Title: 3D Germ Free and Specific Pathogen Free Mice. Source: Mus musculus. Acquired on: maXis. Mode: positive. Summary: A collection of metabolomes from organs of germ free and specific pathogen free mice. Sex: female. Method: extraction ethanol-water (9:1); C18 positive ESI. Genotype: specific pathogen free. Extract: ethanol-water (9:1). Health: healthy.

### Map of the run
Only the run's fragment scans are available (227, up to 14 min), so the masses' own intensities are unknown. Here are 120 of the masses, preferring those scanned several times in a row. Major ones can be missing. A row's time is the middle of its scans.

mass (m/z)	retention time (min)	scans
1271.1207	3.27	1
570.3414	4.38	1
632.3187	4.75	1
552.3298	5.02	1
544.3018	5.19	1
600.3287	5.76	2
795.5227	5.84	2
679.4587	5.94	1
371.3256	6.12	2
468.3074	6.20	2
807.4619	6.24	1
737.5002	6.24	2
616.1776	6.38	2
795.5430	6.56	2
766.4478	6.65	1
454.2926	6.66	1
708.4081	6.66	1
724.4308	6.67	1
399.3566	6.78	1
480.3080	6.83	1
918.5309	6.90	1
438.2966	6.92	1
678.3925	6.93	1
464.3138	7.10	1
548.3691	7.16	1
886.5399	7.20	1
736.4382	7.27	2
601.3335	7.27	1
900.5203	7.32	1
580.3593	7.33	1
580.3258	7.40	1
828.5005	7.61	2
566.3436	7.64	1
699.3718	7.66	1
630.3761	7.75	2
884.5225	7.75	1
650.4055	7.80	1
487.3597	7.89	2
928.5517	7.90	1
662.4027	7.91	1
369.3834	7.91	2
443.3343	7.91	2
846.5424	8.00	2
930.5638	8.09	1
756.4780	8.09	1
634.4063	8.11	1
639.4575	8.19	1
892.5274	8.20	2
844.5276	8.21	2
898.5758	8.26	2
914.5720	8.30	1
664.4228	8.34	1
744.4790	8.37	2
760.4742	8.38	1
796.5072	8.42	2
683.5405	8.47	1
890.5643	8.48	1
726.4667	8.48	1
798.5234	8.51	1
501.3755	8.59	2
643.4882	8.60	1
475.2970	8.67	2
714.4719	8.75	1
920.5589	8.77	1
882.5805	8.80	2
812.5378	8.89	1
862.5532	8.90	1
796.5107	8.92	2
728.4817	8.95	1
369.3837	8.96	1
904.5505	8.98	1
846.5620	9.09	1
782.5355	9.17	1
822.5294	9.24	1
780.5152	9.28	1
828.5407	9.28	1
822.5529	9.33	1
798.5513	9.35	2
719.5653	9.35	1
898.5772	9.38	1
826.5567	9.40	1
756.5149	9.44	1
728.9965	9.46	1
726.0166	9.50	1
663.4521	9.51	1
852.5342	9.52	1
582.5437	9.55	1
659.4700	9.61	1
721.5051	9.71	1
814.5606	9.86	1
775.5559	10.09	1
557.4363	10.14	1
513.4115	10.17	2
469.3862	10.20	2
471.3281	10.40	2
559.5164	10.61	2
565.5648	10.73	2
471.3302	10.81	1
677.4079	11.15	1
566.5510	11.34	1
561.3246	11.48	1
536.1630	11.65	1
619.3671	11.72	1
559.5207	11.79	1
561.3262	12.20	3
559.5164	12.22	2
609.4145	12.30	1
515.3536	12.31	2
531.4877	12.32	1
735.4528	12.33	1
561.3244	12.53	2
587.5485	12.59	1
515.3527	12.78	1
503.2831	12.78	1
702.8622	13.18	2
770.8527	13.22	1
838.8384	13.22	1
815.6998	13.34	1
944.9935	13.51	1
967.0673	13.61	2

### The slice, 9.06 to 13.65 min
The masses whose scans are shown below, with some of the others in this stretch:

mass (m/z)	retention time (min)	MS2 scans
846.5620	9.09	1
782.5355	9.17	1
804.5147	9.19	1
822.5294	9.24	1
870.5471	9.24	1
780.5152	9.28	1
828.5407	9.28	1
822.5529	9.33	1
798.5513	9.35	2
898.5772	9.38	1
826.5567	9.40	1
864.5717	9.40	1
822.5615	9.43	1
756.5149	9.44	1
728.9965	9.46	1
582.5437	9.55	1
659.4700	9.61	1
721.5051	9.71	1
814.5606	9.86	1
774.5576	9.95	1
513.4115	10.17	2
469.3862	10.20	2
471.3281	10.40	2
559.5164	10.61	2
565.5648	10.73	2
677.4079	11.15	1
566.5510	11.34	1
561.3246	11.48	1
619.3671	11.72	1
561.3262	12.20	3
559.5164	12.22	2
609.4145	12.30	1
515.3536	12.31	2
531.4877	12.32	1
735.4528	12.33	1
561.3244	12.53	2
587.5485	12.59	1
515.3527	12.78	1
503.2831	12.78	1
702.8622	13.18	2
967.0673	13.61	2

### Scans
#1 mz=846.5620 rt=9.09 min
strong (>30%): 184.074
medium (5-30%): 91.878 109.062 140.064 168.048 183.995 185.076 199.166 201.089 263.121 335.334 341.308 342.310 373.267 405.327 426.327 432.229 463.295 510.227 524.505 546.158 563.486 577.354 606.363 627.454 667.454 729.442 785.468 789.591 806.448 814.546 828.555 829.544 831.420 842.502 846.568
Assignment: Likely formula C48H80NO9P ([M+H]+, ion C48H81NO9P+). Estimated probability 0.74. Class: Glycerophospholipids.
Peak assignments:
846.568 = C48H81NO9P+ precursor
828.555 = C48H79NO8P+ (H2O lost)
627.454 = C39H64O4P+
524.505 = C33H66NO3+
510.227 = C25H37NO8P+
463.295 = C27H44O4P+
432.229 = C24H35NO4P+
201.089 = C6H18O5P+

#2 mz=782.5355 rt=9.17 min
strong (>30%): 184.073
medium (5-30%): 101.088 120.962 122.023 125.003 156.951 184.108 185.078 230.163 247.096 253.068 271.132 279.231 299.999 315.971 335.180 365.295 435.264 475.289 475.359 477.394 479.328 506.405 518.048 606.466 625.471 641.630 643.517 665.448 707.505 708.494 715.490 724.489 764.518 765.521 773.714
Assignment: Tentative composition C43H77NO9P+.
Peak assignments:
764.518 = C43H75NO8P+ (H2O lost)
724.489 = C40H71NO8P+ (C3H6O lost)
715.490 = C39H72O9P+ (C4H5N lost)
708.494 = C40H71NO7P+ (C3H6O2 lost)
707.505 = C41H72O7P+ (C2H5NO2 lost)
606.466 = C36H65NO4P+ (C7H12O5 lost)
479.328 = C28H48O4P+
477.394 = C30H53O4+
435.264 = C25H40O4P+
335.180 = C26H23+
279.231 = C18H31O2+
271.132 = C17H19O3+

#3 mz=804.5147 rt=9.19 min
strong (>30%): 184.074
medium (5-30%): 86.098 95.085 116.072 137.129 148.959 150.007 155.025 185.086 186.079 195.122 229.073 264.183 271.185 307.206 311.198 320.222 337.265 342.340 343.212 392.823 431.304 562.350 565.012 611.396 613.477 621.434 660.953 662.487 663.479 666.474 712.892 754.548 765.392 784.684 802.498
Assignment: Tentative composition C43H76NNaO9P+. A better scan would help confirm this. Estimated probability 0.80.
Peak assignments:
343.212 = C18H31O6+
320.222 = C19H30NO3+
307.206 = C22H27O+
229.073 = C13H11NO3+•
195.122 = C8H19O5+
116.072 = C5H10NO2+
95.085 = C7H11+

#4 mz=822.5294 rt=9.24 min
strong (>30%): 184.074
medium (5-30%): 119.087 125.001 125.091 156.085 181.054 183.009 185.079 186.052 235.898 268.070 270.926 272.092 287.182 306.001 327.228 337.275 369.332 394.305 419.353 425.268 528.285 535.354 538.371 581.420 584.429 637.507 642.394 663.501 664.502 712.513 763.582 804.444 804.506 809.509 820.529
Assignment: Likely the lipid PS 39:6 (C45H76NO10P, [M+H]+). Estimated probability 0.74.
Peak assignments:
535.354 = C31H52O5P+
419.353 = C27H47O3+
337.275 = C21H37O3+
327.228 = C15H36O5P+
306.001 = C9H9NO9P+
272.092 = C15H14NO4+
186.052 = C4H13NO5P+

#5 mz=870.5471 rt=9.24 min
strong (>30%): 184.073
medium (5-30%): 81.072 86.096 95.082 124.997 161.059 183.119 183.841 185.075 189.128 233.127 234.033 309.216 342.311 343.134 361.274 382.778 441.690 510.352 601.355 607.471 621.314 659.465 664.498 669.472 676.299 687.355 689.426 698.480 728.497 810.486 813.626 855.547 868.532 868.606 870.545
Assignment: Likely formula C46H80NO12P ([M+H]+, ion C46H81NO12P+).

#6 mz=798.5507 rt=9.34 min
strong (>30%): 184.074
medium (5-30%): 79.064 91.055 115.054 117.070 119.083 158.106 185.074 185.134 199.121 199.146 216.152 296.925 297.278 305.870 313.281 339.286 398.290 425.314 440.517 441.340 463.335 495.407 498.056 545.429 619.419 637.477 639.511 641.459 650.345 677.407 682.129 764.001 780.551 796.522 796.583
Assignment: By mass alone: 117.070 C9H9+, 115.054 C9H7+. No confident formula. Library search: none.

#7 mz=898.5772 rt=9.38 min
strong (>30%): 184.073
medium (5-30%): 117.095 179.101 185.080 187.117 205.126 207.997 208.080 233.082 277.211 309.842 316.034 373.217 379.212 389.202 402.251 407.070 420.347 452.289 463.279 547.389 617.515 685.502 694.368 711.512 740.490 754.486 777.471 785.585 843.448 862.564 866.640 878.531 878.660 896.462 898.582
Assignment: Tentative composition C48H85NO12P+.

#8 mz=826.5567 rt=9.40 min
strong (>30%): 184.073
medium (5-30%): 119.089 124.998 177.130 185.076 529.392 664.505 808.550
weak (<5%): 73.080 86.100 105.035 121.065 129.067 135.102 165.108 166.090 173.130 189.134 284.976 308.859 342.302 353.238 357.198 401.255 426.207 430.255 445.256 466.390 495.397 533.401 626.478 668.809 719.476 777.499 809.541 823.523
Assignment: Likely formula C45H80NO10P ([M+H]+, ion C45H81NO10P+). Estimated probability 0.72.
Peak assignments:
808.550 = C45H79NO9P+ (H2O lost)
664.505 = C39H71NO5P+ (C6H10O5 lost)
529.392 = C33H53O5+
426.207 = C28H28NO3+
401.255 = C21H37O7+
342.302 = C20H40NO3+
121.065 = C8H9O+

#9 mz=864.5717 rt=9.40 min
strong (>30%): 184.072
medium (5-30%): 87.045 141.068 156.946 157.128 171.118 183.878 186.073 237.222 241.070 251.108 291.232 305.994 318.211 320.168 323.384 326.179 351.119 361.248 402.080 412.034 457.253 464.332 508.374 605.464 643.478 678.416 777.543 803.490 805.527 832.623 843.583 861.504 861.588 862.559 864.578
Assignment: Tentative composition C48H83NO10P+. Estimated probability 0.74. Class: Glycerophospholipids.
Peak assignments:
864.578 = C48H83NO10P+ precursor
777.543 = C45H78O8P+ (C3H5NO2 lost)
678.416 = C37H61NO8P+ (C11H22O2 lost)
508.374 = C26H55NO6P+
464.332 = C34H42N+
361.248 = C19H38O4P+
291.232 = C19H31O2+
251.108 = C17H15O2+
241.070 = C11H13O6+
237.222 = C16H29O+
141.068 = C4H14O3P+
87.045 = C4H7O2+

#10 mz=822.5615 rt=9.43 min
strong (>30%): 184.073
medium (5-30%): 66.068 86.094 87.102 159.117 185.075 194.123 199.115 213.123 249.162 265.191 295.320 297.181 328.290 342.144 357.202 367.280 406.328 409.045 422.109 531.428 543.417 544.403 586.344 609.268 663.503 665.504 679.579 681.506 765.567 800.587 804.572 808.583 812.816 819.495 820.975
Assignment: Likely formula C46H80NO9P ([M+H]+, ion C46H81NO9P+). Estimated probability 0.74. Class: Glycerophospholipids.
Peak assignments:
665.504 = C43H70O3P+
544.403 = C33H54NO5+
543.417 = C31H60O5P+
357.202 = C15H34O7P+
297.181 = C13H30O5P+
265.191 = C13H30O3P+
249.162 = C12H26O3P+
159.117 = C12H15+

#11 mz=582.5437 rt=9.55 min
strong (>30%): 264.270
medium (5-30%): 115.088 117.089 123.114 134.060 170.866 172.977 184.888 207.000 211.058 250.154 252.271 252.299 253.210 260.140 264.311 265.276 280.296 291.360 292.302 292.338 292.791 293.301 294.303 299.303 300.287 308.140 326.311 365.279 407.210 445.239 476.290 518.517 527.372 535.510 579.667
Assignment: Tentative composition C36H72NO4+. Some main peaks are unassigned, so the spectrum may be mixed.

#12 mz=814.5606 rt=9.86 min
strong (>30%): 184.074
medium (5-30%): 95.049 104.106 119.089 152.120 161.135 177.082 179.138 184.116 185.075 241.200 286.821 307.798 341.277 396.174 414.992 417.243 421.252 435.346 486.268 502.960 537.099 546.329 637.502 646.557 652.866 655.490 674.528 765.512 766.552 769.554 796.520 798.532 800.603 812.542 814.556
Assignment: Tentatively the lipid PC 36:4;O2 (C44H80NO10P, [M+H]+). Estimated probability 0.57.
Peak assignments:
814.556 = C44H81NO10P+ precursor
798.532 = C43H77NO10P+ (CH4 lost)
674.528 = C41H73NO4P+ (C3H8O6 lost)
646.557 = C37H77NO5P+ (C7H4O5 lost)
637.502 = C38H69O7+ (C6H12NO3P lost)
435.346 = C27H47O4+
417.243 = C28H33O3+
104.106 = C5H14NO+
95.049 = C6H7O+

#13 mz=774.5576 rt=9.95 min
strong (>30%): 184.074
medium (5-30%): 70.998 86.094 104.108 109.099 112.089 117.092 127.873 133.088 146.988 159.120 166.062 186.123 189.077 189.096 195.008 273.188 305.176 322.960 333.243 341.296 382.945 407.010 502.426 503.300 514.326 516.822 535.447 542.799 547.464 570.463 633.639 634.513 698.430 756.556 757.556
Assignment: By mass alone: 117.092 C6H13O2+. No confident formula. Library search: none.

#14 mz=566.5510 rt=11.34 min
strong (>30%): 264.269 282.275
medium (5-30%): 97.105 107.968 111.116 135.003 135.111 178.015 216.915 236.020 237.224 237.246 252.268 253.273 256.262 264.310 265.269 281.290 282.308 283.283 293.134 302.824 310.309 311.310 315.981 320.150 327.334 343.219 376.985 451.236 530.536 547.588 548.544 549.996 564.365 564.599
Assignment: Likely the lipid Cer 36:1;O2 (C36H71NO3, [M+H]+). Some main peaks are unassigned, so the spectrum may be mixed.

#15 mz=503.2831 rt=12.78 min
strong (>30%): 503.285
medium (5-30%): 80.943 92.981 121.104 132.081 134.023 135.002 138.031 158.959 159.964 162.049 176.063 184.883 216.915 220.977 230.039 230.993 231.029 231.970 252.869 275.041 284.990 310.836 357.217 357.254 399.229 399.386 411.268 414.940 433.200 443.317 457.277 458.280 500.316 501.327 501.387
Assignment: Precursor loses CH2O2 to 457.277. By mass alone: 132.081 C9H10N+. No confident formula. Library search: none.

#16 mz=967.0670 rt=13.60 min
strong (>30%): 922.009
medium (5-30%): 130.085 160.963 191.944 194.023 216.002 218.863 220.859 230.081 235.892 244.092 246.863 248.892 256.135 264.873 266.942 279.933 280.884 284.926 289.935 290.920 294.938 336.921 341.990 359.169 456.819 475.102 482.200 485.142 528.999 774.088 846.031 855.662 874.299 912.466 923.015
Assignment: Precursor loses C2H7N to 922.009. No confident formula. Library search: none.

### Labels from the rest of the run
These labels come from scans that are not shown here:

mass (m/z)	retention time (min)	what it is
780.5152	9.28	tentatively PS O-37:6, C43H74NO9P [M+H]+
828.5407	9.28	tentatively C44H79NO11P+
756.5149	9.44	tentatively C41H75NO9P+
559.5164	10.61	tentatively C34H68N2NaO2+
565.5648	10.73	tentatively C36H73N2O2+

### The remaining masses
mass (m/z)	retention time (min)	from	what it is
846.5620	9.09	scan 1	probably C48H80NO9P [M+H]+
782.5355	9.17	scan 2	tentatively C43H77NO9P+
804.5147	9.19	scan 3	tentatively C43H76NNaO9P+
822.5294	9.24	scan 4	likely PS 39:6, C45H76NO10P [M+H]+
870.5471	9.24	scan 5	probably C46H80NO12P [M+H]+
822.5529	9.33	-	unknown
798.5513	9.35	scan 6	unknown
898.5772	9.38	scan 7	tentatively C48H85NO12P+
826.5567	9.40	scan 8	probably C45H80NO10P [M+H]+
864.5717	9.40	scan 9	tentatively C48H83NO10P+
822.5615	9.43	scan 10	probably C46H80NO9P [M+H]+
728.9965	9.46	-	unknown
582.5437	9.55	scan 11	tentatively C36H72NO4+ (the spectrum may be mixed)
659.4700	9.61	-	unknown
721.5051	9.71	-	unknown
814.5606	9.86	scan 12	tentatively PC 36:4;O2, C44H80NO10P [M+H]+
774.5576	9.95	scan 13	unknown
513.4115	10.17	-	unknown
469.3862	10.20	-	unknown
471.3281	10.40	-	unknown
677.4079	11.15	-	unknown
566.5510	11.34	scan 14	likely Cer 36:1;O2, C36H71NO3 [M+H]+ (the spectrum may be mixed)
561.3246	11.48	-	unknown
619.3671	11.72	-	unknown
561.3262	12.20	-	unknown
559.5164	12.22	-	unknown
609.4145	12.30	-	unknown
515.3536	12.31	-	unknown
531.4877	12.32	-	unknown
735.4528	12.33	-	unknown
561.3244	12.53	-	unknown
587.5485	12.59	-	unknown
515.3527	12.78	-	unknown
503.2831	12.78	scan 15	unknown
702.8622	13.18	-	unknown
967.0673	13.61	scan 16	unknown